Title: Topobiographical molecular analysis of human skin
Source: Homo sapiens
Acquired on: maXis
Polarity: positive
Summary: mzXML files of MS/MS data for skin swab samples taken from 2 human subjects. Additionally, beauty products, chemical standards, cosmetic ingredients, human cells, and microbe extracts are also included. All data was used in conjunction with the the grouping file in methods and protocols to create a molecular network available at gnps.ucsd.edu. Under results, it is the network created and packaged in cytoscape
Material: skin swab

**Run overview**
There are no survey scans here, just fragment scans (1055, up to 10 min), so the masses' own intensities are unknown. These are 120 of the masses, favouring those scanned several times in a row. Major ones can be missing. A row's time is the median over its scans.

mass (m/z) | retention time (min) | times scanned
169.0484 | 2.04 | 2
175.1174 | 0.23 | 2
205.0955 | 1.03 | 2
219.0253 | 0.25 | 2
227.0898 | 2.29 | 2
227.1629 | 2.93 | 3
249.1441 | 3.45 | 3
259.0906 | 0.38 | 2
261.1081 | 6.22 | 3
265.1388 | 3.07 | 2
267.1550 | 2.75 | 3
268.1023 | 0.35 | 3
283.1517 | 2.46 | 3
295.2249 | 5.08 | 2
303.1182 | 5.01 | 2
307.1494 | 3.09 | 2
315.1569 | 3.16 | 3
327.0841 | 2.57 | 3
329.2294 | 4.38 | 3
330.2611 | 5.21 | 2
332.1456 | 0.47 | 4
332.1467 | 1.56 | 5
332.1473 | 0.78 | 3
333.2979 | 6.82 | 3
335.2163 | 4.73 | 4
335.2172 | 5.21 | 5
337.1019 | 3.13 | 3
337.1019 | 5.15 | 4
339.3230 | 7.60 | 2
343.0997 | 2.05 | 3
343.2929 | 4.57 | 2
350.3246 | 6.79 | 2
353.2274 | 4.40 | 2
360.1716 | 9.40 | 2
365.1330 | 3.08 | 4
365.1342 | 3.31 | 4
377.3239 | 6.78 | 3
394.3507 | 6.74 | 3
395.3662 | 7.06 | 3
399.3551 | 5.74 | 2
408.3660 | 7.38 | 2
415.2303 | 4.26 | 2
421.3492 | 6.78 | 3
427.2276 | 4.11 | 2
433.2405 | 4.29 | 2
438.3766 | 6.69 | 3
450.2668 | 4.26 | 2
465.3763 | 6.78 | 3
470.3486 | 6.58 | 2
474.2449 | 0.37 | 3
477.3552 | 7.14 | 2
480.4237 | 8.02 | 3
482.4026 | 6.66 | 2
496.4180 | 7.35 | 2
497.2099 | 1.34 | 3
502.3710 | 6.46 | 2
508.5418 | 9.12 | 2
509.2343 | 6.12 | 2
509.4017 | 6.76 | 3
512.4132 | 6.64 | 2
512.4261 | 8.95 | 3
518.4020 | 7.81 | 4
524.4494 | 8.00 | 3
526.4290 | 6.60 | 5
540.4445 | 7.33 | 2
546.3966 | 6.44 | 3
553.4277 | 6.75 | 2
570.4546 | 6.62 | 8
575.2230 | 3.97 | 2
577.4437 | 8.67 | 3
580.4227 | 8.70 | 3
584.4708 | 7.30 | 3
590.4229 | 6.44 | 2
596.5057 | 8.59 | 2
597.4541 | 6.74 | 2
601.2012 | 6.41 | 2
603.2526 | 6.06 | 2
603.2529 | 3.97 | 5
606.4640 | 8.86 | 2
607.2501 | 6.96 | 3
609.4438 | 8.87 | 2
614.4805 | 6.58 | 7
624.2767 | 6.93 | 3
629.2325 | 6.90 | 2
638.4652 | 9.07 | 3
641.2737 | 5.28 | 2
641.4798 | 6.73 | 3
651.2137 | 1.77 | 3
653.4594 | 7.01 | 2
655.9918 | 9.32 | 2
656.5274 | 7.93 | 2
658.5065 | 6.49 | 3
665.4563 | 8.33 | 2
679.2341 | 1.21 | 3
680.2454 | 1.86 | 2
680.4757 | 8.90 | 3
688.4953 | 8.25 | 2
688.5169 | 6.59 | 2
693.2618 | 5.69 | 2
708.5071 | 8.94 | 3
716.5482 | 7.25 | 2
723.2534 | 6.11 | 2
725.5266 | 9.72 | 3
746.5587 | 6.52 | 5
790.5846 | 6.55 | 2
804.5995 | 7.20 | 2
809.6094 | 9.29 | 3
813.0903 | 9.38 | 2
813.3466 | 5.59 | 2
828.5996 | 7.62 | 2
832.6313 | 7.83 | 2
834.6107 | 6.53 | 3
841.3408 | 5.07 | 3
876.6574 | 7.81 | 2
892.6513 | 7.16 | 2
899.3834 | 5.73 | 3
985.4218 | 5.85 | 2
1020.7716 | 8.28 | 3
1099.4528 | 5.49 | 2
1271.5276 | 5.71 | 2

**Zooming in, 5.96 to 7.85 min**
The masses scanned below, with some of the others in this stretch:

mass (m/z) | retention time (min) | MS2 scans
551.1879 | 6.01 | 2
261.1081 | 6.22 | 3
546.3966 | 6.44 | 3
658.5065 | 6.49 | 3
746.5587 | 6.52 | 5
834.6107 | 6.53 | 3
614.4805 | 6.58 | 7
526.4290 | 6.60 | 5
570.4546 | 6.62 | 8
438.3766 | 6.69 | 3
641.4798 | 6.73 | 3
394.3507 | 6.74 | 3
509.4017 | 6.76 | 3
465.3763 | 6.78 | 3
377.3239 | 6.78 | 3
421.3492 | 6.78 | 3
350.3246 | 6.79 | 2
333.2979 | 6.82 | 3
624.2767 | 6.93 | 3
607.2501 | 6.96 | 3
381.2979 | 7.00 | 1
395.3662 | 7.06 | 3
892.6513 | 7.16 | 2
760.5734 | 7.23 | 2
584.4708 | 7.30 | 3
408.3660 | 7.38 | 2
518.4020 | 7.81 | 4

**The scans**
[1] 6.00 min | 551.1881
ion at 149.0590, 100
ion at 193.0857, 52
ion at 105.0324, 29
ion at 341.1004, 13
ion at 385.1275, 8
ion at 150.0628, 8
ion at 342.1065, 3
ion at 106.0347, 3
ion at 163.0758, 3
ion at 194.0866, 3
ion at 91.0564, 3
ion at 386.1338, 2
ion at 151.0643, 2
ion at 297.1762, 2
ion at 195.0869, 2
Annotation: Likely formula C30H30O10 ([M+H]+, ion C30H31O10+). Likely class: Benzene and substituted derivatives.
Candidates for C30H30O10 [M+H]+, with the chance of each: O=C(OCCOCCOC(=O)c1ccccc1C(=O)OCCOCCOC(=O)c1ccccc1)c1ccccc1 (in silico) (0.22); none of these (0.78)
Peak assignments: 385.1275 = C21H21O7+; 341.1004 = C19H17O6+; 193.0857 = C11H13O3+; 149.0590 = C9H9O2+; 105.0324 = C7H5O+

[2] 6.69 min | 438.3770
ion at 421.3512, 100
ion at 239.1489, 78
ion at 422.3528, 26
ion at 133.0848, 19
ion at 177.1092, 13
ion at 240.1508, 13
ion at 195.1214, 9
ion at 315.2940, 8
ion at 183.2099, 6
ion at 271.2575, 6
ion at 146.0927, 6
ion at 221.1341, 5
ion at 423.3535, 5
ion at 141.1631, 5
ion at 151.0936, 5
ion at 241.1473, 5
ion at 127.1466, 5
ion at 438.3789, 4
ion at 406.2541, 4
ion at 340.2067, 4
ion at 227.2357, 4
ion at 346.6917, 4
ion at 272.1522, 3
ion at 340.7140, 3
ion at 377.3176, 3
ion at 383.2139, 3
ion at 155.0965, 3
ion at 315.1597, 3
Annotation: Likely formula C23H48O6 ([M+NH4]+, ion C23H52NO6+). Likely class: Organooxygen compounds.
Candidates for C23H48O6 [M+NH4]+, with the chance of each: 2-[2-[2-[2-(2-tridecoxyethoxy)ethoxy]ethoxy]ethoxy]ethanol, CCCCCCCCCCCCCOCCOCCOCCOCCOCCO (0.37); CCCCCCCCCCC(C)COCCOCCOCCOCCOCCO (in silico) (0.03); none of these (0.60)
Peak assignments: 438.3789 = precursor; 421.3512 = C23H49O6+ (loss of NH3); 239.1489 = C10H23O6+; 195.1214 = C8H19O5+; 183.2099 = C13H27+; 141.1631 = C10H21+; 127.1466 = C9H19+

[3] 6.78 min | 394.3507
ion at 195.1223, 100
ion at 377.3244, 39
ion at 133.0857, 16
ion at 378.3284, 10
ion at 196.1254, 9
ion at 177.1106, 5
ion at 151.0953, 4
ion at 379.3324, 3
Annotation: Likely formula C21H44O5 ([M+NH4]+, ion C21H48NO5+). Likely class: Organooxygen compounds.
Candidates for C21H44O5 [M+NH4]+, with the chance of each: 2-[2-[2-(2-tridecoxyethoxy)ethoxy]ethoxy]ethanol, CCCCCCCCCCCCCOCCOCCOCCOCCO (0.26); 2-[2-[2-[2-(11-methyldodecoxy)ethoxy]ethoxy]ethoxy]ethanol, CC(C)CCCCCCCCCCOCCOCCOCCOCCO (0.03); none of these (0.71)
Peak assignments: 377.3244 = C21H45O5+ (loss of NH3); 195.1223 = C8H19O5+; 151.0953 = C6H15O4+

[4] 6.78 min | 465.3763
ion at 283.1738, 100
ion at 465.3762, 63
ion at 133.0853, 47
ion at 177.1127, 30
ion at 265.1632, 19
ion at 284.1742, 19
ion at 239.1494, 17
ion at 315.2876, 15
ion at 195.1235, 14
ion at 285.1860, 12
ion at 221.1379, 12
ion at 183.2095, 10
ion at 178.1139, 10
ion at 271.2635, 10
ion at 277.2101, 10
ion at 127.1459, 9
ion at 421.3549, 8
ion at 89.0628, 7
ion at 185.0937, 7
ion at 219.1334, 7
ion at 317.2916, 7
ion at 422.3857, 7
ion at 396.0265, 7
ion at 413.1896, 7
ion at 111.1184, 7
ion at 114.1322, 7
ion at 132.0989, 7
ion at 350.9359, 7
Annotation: Likely formula C25H52O7 ([M+H]+, ion C25H53O7+). Likely class: Organooxygen compounds.
Candidates for C25H52O7 [M+H]+, with the chance of each: CCCCCCCCCCCCCOCCOCCOCCOCCOCCOCCO (0.21); CC(C)CCCCCCCCCCOCCOCCOCCOCCOCCOCCO (0.12); none of these (0.67)
Peak assignments: 465.3762 = precursor; 421.3549 = C23H49O6+ (loss of C2H4O); 315.2876 = C19H39O3+; 283.1738 = C12H27O7+; 271.2635 = C17H35O2+; 265.1632 = C12H25O6+; 239.1494 = C10H23O6+; 195.1235 = C8H19O5+; 183.2095 = C13H27+; 127.1459 = C9H19+

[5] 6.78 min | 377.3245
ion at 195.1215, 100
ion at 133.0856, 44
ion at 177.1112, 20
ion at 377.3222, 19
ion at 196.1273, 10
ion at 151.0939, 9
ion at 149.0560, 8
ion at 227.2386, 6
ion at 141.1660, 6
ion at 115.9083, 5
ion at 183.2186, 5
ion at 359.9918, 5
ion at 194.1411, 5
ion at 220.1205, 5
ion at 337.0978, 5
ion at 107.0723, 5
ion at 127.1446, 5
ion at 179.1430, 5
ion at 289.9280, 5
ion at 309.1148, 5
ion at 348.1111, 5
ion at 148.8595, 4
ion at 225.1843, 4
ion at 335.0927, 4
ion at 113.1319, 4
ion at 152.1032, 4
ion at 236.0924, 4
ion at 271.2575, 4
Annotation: Comes out with scan 3, and the two masses fit one molecule, C21H44O5, as [M+NH4]+ there and [M+H]+ here. [M+H]+ of C21H44O5; a weak lead is 2-[2-[2-(2-tridecoxyethoxy)ethoxy]ethoxy]ethanol, CCCCCCCCCCCCCOCCOCCOCCOCCO or something close to it. Likely class: Organooxygen compounds.
Peak assignments: 377.3222 = precursor; 195.1215 = C8H19O5+; 179.1430 = C12H19O+; 151.0939 = C6H15O4+; 113.1319 = C8H17+

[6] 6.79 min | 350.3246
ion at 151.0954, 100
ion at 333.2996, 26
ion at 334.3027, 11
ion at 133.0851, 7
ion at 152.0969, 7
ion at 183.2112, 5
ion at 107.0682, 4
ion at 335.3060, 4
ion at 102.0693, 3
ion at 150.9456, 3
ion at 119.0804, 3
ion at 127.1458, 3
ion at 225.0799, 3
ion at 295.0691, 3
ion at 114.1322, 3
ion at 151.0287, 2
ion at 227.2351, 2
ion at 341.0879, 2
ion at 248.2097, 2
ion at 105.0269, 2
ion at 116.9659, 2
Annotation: Likely formula C19H40O4 ([M+NH4]+, ion C19H44NO4+).
Candidates for C19H40O4 [M+NH4]+, with the chance of each: 2-[2-(2-tridecoxyethoxy)ethoxy]ethanol, CCCCCCCCCCCCCOCCOCCOCCO (0.10); 2-[2-[2-(11-methyldodecoxy)ethoxy]ethoxy]ethanol, CC(C)CCCCCCCCCCOCCOCCOCCO (0.04); none of these (0.86)
Peak assignments: 333.2996 = C19H41O4+ (loss of NH3); 183.2112 = C13H27+; 151.0954 = C6H15O4+

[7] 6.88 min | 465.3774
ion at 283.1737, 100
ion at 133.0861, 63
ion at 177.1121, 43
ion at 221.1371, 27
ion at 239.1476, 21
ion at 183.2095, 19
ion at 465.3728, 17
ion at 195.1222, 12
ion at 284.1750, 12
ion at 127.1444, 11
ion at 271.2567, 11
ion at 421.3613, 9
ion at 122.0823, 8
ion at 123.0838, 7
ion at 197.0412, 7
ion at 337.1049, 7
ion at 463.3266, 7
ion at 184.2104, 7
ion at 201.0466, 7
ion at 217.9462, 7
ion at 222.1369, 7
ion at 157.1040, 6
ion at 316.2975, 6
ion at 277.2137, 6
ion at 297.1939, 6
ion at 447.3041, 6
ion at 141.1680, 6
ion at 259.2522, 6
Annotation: Likely formula C25H52O7 ([M+H]+, ion C25H53O7+). Likely class: Organooxygen compounds.
Candidates for C25H52O7 [M+H]+, with the chance of each: CCCCCCCCCCCCCOCCOCCOCCOCCOCCOCCO (0.21); CC(C)CCCCCCCCCCOCCOCCOCCOCCOCCOCCO (0.12); none of these (0.67)
Peak assignments: 465.3728 = precursor; 283.1737 = C12H27O7+; 239.1476 = C10H23O6+; 195.1222 = C8H19O5+; 183.2095 = C13H27+

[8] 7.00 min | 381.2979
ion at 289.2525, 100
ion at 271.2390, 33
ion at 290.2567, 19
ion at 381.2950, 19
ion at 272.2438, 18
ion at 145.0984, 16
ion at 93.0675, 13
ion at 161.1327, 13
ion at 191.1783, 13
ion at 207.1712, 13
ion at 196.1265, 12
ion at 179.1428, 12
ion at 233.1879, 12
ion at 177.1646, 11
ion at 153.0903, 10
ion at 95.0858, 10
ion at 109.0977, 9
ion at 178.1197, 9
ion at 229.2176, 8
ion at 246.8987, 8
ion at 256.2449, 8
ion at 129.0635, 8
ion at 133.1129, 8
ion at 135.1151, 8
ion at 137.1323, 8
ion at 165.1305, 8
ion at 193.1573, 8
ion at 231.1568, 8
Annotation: Tentative composition C23H41O4+.
Peak assignments: 381.2950 = precursor; 289.2525 = C20H33O+ (loss of C3H8O3); 271.2390 = C20H31+; 233.1879 = C16H25O+; 231.1568 = C12H23O4+; 229.2176 = C14H29O2+; 207.1712 = C14H23O+; 193.1573 = C13H21O+; 191.1783 = C14H23+; 179.1428 = C12H19O+; 177.1646 = C13H21+; 161.1327 = C12H17+; 153.0903 = C9H13O2+; 137.1323 = C10H17+; 135.1151 = C10H15+; 95.0858 = C7H11+; 93.0675 = C7H9+

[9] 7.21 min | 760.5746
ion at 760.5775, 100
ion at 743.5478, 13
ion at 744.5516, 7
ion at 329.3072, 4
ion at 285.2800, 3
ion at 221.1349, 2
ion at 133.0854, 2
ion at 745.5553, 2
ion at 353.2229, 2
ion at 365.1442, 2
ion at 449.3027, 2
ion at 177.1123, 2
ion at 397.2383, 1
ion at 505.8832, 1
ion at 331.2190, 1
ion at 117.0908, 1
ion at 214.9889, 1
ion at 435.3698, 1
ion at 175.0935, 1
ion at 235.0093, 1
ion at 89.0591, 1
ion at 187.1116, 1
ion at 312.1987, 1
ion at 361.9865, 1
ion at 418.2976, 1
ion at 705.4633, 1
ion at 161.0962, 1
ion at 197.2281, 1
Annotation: Ion formula C38H82NO13+; adduct and structure open.
Peak assignments: 760.5775 = precursor; 743.5478 = C38H79O13+ (loss of NH3); 435.3698 = C24H51O6+; 418.2976 = C25H40NO4+; 365.1442 = C15H25O10+; 353.2229 = C27H29+; 312.1987 = C13H30NO7+; 285.2800 = C18H37O2+; 221.1349 = C10H21O5+; 187.1116 = C13H15O+; 177.1123 = C8H17O4+; 175.0935 = C8H15O4+; 161.0962 = C11H13O+; 133.0854 = C6H13O3+; 117.0908 = C6H13O2+; 89.0591 = C4H9O2+

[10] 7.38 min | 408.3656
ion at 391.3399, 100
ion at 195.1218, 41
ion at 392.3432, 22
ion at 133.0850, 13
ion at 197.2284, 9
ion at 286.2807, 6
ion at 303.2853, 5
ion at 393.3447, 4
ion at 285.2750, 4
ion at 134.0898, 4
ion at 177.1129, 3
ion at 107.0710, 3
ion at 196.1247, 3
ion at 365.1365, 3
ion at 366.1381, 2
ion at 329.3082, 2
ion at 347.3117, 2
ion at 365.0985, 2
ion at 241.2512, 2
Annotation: Likely formula C22H46O5 ([M+NH4]+, ion C22H50NO5+).
Candidates for C22H46O5 [M+NH4]+, with the chance of each: 2-[2-[2-(2-tetradecoxyethoxy)ethoxy]ethoxy]ethanol, CCCCCCCCCCCCCCOCCOCCOCCOCCO (0.45); CCCCCCCCCCC(C)CCOCCOCCOCCOCCO (in silico) (0.03); none of these (0.52)
Peak assignments: 391.3399 = C22H47O5+ (loss of NH3); 303.2853 = C18H39O3+; 195.1218 = C8H19O5+

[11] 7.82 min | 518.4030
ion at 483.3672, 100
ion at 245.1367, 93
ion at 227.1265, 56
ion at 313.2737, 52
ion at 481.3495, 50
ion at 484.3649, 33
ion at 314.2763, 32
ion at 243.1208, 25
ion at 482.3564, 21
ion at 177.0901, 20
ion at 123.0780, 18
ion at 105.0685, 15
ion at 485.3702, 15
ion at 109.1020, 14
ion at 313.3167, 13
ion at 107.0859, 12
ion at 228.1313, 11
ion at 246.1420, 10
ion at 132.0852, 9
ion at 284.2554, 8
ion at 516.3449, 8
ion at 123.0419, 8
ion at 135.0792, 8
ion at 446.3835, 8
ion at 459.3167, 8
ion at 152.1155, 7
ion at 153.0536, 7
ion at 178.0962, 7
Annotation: Ion formula C28H56NO7+; adduct and structure open. Likely class: Glycerolipids.
Peak assignments: 484.3649 = C27H50NO6+; 483.3672 = C28H51O6+ (loss of H2O + NH3); 446.3835 = C25H52NO5+ (loss of C3H4O2); 313.2737 = C19H37O3+; 284.2554 = C17H34NO2+; 245.1367 = C12H21O5+; 243.1208 = C12H19O5+; 227.1265 = C12H19O4+; 177.0901 = C11H13O2+; 153.0536 = C8H9O3+; 135.0792 = C9H11O+; 123.0780 = C8H11O+; 123.0419 = C7H7O2+; 109.1020 = C8H13+; 107.0859 = C8H11+; 105.0685 = C8H9+

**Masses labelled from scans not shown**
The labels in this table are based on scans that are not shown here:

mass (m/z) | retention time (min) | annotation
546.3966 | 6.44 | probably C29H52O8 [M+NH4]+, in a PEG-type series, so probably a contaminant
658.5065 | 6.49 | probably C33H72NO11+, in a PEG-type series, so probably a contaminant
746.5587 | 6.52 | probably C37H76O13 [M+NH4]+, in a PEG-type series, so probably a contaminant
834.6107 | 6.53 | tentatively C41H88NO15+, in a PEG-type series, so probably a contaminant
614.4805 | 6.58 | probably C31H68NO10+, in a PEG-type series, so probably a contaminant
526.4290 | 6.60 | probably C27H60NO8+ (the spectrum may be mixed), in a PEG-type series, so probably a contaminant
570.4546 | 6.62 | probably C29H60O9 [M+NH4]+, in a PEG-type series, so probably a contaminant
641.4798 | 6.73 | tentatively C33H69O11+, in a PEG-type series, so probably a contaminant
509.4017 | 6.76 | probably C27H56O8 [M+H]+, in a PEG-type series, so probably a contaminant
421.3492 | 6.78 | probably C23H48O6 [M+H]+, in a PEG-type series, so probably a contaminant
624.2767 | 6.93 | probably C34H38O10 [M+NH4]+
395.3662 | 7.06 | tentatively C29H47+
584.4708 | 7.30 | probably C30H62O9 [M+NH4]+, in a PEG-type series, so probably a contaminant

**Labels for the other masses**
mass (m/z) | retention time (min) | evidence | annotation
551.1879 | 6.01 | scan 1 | probably C30H30O10 [M+H]+
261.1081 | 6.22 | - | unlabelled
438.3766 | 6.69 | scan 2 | probably C23H48O6 [M+NH4]+, in a PEG-type series, so probably a contaminant
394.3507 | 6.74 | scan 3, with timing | probably [M+NH4]+ of the molecule that gives 377.3239 (C21H44O5), usually a lab contaminant
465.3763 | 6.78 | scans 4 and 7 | probably C25H52O7 [M+H]+, in a PEG-type series, so probably a contaminant
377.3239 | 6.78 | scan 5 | tentatively 2-[2-[2-(2-tridecoxyethoxy)ethoxy]ethoxy]ethanol or an isomer, C21H44O5 [M+H]+, usually a lab contaminant
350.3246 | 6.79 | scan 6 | probably C19H40O4 [M+NH4]+, in a PEG-type series, so probably a contaminant
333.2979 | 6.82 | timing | probably [M+H]+ of the molecule that gives 350.3246 (C19H40O4), in a PEG-type series, so probably a contaminant
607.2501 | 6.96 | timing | probably [M+H]+ of the molecule that gives 624.2767 (C34H38O10)
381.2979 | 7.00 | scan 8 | tentatively C23H41O4+
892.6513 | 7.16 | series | probably an ethoxylated polymer, one of a series with steps of C2H4O
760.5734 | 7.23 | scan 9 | C38H82NO13+, in a PEG-type series, so probably a contaminant
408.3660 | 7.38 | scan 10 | probably C22H46O5 [M+NH4]+, in a PEG-type series, so probably a contaminant
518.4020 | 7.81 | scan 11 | C28H56NO7+

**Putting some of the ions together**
- At 6.78 min, 2 masses probably come from one molecule, tentatively 2-[2-[2-(2-tridecoxyethoxy)ethoxy]ethoxy]ethanol or an isomer (C21H44O5), usually a lab contaminant: 377.3239 [M+H]+ and 394.3507 [M+NH4]+.
- At 6.79 min, 2 masses probably come from one molecule, C19H40O4, in a PEG-type series, so probably a contaminant: 350.3246 [M+NH4]+ and 333.2979 [M+H]+.
- At 6.93 min, 2 masses probably come from one molecule, C34H38O10: 624.2767 [M+NH4]+ and 607.2501 [M+H]+.